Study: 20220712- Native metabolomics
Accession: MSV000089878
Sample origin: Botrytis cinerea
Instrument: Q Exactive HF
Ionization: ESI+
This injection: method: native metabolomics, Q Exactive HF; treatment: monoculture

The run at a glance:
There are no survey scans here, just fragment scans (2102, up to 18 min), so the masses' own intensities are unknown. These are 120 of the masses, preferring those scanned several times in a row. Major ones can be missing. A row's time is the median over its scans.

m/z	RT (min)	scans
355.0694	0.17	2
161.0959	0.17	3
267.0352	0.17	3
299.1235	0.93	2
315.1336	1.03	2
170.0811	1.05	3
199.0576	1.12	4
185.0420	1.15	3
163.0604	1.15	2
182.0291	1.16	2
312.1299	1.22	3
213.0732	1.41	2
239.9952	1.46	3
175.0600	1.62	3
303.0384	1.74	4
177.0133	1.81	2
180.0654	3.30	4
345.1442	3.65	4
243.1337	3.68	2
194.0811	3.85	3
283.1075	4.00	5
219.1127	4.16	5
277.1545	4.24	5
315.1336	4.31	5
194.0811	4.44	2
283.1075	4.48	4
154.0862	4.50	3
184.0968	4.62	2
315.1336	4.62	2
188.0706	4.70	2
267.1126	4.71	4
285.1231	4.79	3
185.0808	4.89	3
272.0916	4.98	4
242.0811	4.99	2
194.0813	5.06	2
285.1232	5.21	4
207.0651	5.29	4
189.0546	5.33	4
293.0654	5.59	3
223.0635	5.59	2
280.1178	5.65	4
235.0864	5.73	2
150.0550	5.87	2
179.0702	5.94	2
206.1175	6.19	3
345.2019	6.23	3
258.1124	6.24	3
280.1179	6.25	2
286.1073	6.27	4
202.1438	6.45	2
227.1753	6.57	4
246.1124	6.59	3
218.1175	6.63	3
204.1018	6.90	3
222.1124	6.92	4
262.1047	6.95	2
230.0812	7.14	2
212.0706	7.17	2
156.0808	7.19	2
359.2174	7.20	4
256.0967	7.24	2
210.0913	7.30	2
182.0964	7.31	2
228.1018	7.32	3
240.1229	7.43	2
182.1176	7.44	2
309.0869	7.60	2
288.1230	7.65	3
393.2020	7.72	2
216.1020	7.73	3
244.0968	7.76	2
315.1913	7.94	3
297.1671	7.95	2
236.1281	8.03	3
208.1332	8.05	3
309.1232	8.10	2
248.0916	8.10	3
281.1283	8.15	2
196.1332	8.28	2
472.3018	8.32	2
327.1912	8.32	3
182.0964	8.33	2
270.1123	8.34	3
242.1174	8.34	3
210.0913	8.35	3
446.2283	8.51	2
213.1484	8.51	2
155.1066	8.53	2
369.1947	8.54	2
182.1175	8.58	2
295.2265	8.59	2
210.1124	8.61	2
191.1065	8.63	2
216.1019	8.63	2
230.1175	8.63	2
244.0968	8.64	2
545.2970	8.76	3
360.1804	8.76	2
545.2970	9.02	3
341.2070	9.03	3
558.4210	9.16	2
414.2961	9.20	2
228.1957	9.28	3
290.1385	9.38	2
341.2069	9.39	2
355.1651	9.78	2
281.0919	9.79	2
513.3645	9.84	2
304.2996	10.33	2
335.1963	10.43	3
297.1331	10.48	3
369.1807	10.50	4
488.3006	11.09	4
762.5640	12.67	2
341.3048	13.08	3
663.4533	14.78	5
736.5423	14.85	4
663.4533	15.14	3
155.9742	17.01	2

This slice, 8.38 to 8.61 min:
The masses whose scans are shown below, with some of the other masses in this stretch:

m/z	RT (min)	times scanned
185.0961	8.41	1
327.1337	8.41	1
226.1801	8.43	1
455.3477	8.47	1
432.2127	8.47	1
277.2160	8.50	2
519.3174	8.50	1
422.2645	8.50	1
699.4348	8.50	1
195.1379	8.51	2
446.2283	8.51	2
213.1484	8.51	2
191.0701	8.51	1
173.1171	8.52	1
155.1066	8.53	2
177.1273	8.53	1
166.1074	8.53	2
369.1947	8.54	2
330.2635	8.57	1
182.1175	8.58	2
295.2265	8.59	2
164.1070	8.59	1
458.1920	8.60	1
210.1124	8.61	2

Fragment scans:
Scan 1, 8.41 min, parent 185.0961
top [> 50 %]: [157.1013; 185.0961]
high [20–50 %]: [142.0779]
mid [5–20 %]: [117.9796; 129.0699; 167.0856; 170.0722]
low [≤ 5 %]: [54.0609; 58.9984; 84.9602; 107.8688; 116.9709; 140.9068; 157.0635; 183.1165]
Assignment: Ion formula C13H13O+; adduct and structure open. (p = 1.00).
Fragment ions:
185.0961: C13H13O+ precursor
170.0722: C12H10O+•
167.0856: C13H11+
157.1013: C12H13+
142.0779: C11H10+•
129.0699: C10H9+

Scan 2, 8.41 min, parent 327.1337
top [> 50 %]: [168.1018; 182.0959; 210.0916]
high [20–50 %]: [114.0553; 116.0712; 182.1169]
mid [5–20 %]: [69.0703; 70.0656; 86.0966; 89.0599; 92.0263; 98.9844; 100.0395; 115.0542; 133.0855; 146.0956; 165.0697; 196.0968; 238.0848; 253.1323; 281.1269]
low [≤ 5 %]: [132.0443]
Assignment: Ion C18H19N2O4+, likely [M+H]+ of C18H18N2O4; structure open. (p = 0.91).
Fragment ions:
210.0916: C14H12NO+
196.0968: C10H14NO3+
182.0959: C13H12N+
168.1018: C9H14NO2+
165.0697: C13H9+
132.0443: C8H6NO+
116.0712: C5H10NO2+
115.0542: C9H7+
114.0553: C5H8NO2+
100.0395: C4H6NO2+
86.0966: C5H12N+
70.0656: C4H8N+
69.0703: C5H9+

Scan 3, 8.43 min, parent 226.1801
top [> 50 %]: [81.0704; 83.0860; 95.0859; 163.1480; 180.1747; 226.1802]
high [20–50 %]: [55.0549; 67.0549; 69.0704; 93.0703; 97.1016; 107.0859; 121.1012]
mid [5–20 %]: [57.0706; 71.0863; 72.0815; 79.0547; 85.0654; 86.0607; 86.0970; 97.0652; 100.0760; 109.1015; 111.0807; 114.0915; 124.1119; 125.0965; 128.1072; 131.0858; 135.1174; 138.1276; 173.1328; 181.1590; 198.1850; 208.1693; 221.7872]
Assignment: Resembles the [M+H-H2O]+ spectrum of FA 13:1;O2 (m/z 227.1642); the precursor differs by +HN -O. (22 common, 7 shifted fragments) Ion formula C13H24NO2+. Most simply O replaced by NH (such as acid to amide), position undetermined. The formula is firmer than the structure.
Fragment ions:
226.1802: C13H24NO2+ precursor
181.1590: C12H21O+
180.1747: C12H22N+
163.1480: C12H19+
138.1276: C9H16N+
135.1174: C10H15+
128.1072: C7H14NO+
125.0965: C8H13O+
124.1119: C8H14N+
121.1012: C9H13+
114.0915: C6H12NO+
111.0807: C7H11O+
109.1015: C8H13+
107.0859: C8H11+
100.0760: C5H10NO+
97.1016: C7H13+
97.0652: C6H9O+
95.0859: C7H11+
93.0703: C7H9+
85.0654: C5H9O+
83.0860: C6H11+
81.0704: C6H9+
79.0547: C6H7+
72.0815: C4H10N+
71.0863: C5H11+
69.0704: C5H9+
67.0549: C5H7+
57.0706: C4H9+
55.0549: C4H7+

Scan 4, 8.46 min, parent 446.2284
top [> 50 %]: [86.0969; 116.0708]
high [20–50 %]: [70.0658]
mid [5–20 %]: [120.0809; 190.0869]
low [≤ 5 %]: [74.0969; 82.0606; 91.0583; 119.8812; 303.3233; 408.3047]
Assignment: Ion C23H32N3O6+, likely [M+H]+ of C23H31N3O6; structure open. (p = 0.94). Class: Carboxylic acids and derivatives.
Fragment ions:
190.0869: C11H12NO2+
120.0809: C8H10N+
116.0708: C5H10NO2+
86.0969: C5H12N+
74.0969: C4H12N+
70.0658: C4H8N+

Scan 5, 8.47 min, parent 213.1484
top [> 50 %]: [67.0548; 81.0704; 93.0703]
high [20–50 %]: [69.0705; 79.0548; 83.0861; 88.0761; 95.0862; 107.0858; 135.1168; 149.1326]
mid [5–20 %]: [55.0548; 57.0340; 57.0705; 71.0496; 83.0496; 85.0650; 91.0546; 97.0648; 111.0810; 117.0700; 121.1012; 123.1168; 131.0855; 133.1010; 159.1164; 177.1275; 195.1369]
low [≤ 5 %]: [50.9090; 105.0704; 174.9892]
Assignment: Ion formula C12H21O3+; adduct and structure open. (p = 1.00).
Fragment ions:
177.1275: C12H17O+
159.1164: C12H15+
149.1326: C11H17+
135.1168: C10H15+
133.1010: C10H13+
131.0855: C10H11+
123.1168: C9H15+
121.1012: C9H13+
117.0700: C9H9+
111.0810: C7H11O+
107.0858: C8H11+
105.0704: C8H9+
97.0648: C6H9O+
95.0862: C7H11+
93.0703: C7H9+
91.0546: C7H7+
85.0650: C5H9O+
83.0861: C6H11+
83.0496: C5H7O+
81.0704: C6H9+
79.0548: C6H7+
71.0496: C4H7O+
69.0705: C5H9+
67.0548: C5H7+
57.0705: C4H9+
57.0340: C3H5O+
55.0548: C4H7+

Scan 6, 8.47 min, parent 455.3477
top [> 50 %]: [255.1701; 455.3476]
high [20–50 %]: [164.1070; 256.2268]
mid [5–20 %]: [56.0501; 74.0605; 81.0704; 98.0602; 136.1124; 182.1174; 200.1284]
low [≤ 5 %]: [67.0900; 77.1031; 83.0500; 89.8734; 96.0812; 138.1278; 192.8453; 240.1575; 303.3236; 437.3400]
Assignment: Ion formula C25H47N2O5+; adduct and structure open. (p = 0.98).
Fragment ions:
455.3476: C25H47N2O5+ precursor
256.2268: C15H30NO2+
255.1701: C13H23N2O3+
200.1284: C10H18NO3+
182.1174: C10H16NO2+
164.1070: C10H14NO+
138.1278: C9H16N+
136.1124: C9H14N+
98.0602: C5H8NO+
96.0812: C6H10N+
83.0500: C5H7O+
81.0704: C6H9+
74.0605: C3H8NO+
56.0501: C3H6N+

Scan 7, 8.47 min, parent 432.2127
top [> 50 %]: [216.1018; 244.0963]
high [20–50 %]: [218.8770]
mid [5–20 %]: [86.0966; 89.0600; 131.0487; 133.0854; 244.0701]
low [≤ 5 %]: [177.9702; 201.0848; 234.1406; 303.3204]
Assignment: Best ion formula, uncertain: C22H30N3O6+. (p = 0.65).
Fragment ions:
244.0963: C14H14NO3+
216.1018: C13H14NO2+
131.0487: C9H7O+
86.0966: C5H12N+

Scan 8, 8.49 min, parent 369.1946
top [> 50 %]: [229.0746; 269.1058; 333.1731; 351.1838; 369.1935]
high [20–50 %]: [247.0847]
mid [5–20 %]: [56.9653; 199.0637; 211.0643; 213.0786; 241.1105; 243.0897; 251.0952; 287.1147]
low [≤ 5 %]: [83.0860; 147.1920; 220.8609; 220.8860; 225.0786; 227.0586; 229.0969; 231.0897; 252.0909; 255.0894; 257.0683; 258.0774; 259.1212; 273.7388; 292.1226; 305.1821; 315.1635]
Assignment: Neutral losses: H2O to 351.1838, 2 H2O to 333.1731. No formula scored well. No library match.

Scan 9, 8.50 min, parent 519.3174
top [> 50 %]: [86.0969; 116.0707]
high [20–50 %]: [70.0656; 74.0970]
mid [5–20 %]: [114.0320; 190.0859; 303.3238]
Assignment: Fragments with one fitting formula: 116.0707 C5H10NO2+, 86.0969 C5H12N+, 70.0656 C4H8N+. Commonly read as 86.0969 (leucine or isoleucine immonium), 70.0656 (proline immonium), though other structures fit. No formula scored well. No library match.

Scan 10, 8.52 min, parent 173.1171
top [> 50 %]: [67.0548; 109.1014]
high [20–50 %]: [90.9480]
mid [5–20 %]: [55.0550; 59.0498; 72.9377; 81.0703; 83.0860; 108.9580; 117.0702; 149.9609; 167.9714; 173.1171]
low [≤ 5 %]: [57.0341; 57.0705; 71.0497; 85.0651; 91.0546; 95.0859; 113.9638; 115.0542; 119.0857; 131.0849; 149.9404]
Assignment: Best ion formula, uncertain: C9H17O3+. (p = 0.72).
Fragment ions:
173.1171: C9H17O3+ precursor
109.1014: C8H13+
95.0859: C7H11+
91.0546: C7H7+
83.0860: C6H11+
81.0703: C6H9+
67.0548: C5H7+
59.0498: C3H7O+
55.0550: C4H7+

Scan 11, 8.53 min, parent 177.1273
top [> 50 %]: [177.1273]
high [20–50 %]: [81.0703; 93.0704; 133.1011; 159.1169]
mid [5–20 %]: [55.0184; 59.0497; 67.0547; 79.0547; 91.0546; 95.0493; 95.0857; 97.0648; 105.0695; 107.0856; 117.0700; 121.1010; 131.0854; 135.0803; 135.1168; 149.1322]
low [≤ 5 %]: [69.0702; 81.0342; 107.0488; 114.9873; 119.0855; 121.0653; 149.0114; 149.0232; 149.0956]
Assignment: Ion formula C12H17O+; adduct and structure open. (p = 1.00).
Fragment ions:
177.1273: C12H17O+ precursor
159.1169: C12H15+
149.1322: C11H17+
149.0956: C10H13O+
135.1168: C10H15+
135.0803: C9H11O+
133.1011: C10H13+
131.0854: C10H11+
121.1010: C9H13+
121.0653: C8H9O+
119.0855: C9H11+
117.0700: C9H9+
107.0856: C8H11+
107.0488: C7H7O+
105.0695: C8H9+
97.0648: C6H9O+
95.0857: C7H11+
95.0493: C6H7O+
93.0704: C7H9+
91.0546: C7H7+
81.0703: C6H9+
81.0342: C5H5O+
79.0547: C6H7+
69.0702: C5H9+
67.0547: C5H7+
59.0497: C3H7O+
55.0184: C3H3O+

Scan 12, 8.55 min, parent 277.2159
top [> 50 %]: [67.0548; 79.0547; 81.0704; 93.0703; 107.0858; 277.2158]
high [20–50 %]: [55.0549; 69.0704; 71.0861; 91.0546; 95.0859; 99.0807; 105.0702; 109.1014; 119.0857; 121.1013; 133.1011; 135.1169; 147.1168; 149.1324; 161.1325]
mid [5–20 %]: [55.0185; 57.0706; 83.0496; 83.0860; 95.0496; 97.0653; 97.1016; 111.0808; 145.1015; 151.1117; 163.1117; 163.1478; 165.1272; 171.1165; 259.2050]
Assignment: Ion formula C18H29O2+; adduct and structure open. (p = 1.00).
Fragment ions:
277.2158: C18H29O2+ precursor
259.2050: C18H27O+
165.1272: C11H17O+
163.1478: C12H19+
163.1117: C11H15O+
161.1325: C12H17+
151.1117: C10H15O+
149.1324: C11H17+
147.1168: C11H15+
145.1015: C11H13+
135.1169: C10H15+
133.1011: C10H13+
121.1013: C9H13+
119.0857: C9H11+
111.0808: C7H11O+
109.1014: C8H13+
107.0858: C8H11+
105.0702: C8H9+
99.0807: C6H11O+
97.1016: C7H13+
97.0653: C6H9O+
95.0859: C7H11+
95.0496: C6H7O+
93.0703: C7H9+
91.0546: C7H7+
83.0860: C6H11+
83.0496: C5H7O+
81.0704: C6H9+
79.0547: C6H7+
71.0861: C5H11+
69.0704: C5H9+
67.0548: C5H7+
57.0706: C4H9+
55.0549: C4H7+
55.0185: C3H3O+

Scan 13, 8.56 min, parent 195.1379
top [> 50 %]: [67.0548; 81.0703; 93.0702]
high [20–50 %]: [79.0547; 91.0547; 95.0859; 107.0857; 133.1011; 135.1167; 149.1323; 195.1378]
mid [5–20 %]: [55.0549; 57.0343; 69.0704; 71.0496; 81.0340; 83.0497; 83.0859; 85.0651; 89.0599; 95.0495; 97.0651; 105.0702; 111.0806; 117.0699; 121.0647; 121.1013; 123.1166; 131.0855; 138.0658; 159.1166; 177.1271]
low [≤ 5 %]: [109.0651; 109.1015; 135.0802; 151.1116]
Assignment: Ion formula C12H19O2+; adduct and structure open. (p = 1.00).
Fragment ions:
195.1378: C12H19O2+ precursor
177.1271: C12H17O+
159.1166: C12H15+
151.1116: C10H15O+
149.1323: C11H17+
135.1167: C10H15+
135.0802: C9H11O+
133.1011: C10H13+
131.0855: C10H11+
123.1166: C9H15+
121.1013: C9H13+
121.0647: C8H9O+
117.0699: C9H9+
111.0806: C7H11O+
109.1015: C8H13+
107.0857: C8H11+
105.0702: C8H9+
97.0651: C6H9O+
95.0859: C7H11+
95.0495: C6H7O+
93.0702: C7H9+
91.0547: C7H7+
85.0651: C5H9O+
83.0859: C6H11+
83.0497: C5H7O+
81.0703: C6H9+
81.0340: C5H5O+
79.0547: C6H7+
71.0496: C4H7O+
69.0704: C5H9+
67.0548: C5H7+
57.0343: C3H5O+
55.0549: C4H7+

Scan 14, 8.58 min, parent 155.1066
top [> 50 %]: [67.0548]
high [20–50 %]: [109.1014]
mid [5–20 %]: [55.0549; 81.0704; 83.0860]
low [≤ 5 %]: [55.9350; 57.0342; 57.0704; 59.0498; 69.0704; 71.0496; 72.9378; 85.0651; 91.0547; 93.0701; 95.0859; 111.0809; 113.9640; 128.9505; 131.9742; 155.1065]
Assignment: Ion C9H15O2+, likely [M+H]+ of C9H14O2; structure open. (p = 0.92).
Fragment ions:
155.1065: C9H15O2+ precursor
109.1014: C8H13+
91.0547: C7H7+
83.0860: C6H11+
81.0704: C6H9+
67.0548: C5H7+
59.0498: C3H7O+
55.0549: C4H7+

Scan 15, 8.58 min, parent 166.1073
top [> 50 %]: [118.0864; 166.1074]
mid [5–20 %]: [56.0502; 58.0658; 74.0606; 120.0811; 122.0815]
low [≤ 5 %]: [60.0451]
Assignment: Tentatively 2-hydroxy-N,N-bis(2-hydroxyethyl)ethanamine oxide, [O-][N+](CCO)(CCO)CCO (C6H15NO4, [M+H]+). (p = 0.63). Class: Organonitrogen compounds.
Fragment ions:
166.1074: C6H16NO4+ precursor
122.0815: C4H12NO3+
118.0864: C5H12NO2+
74.0606: C3H8NO+
58.0658: C3H8N+
56.0502: C3H6N+
Candidates for C6H15NO4 [M+H]+, with the chance of each:
63% 2-hydroxy-N,N-bis(2-hydroxyethyl)ethanamine oxide, [O-][N+](CCO)(CCO)CCO
37% not listed

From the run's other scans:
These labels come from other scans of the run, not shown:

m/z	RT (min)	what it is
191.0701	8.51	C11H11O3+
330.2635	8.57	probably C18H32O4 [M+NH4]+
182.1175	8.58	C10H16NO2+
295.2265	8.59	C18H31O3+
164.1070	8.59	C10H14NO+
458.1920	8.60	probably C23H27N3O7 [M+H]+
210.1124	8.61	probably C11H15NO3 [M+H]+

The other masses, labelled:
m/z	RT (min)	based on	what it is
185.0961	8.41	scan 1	C13H13O+
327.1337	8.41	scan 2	probably C18H18N2O4 [M+H]+
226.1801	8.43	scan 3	C13H24NO2+
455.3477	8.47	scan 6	C25H47N2O5+
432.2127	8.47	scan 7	tentatively C22H30N3O6+
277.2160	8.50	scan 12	C18H29O2+
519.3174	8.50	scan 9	unknown
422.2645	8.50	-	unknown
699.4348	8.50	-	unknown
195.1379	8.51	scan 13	C12H19O2+
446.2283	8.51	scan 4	probably C23H31N3O6 [M+H]+
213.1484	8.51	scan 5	C12H21O3+
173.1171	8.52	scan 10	tentatively C9H17O3+
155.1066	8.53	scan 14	probably C9H14O2 [M+H]+
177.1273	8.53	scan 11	C12H17O+
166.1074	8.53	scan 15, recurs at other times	tentatively 2-hydroxy-N,N-bis(2-hydroxyethyl)ethanamine oxide, C6H15NO4 [M+H]+, usually a lab contaminant (perhaps background, or a peak's tail)
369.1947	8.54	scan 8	unknown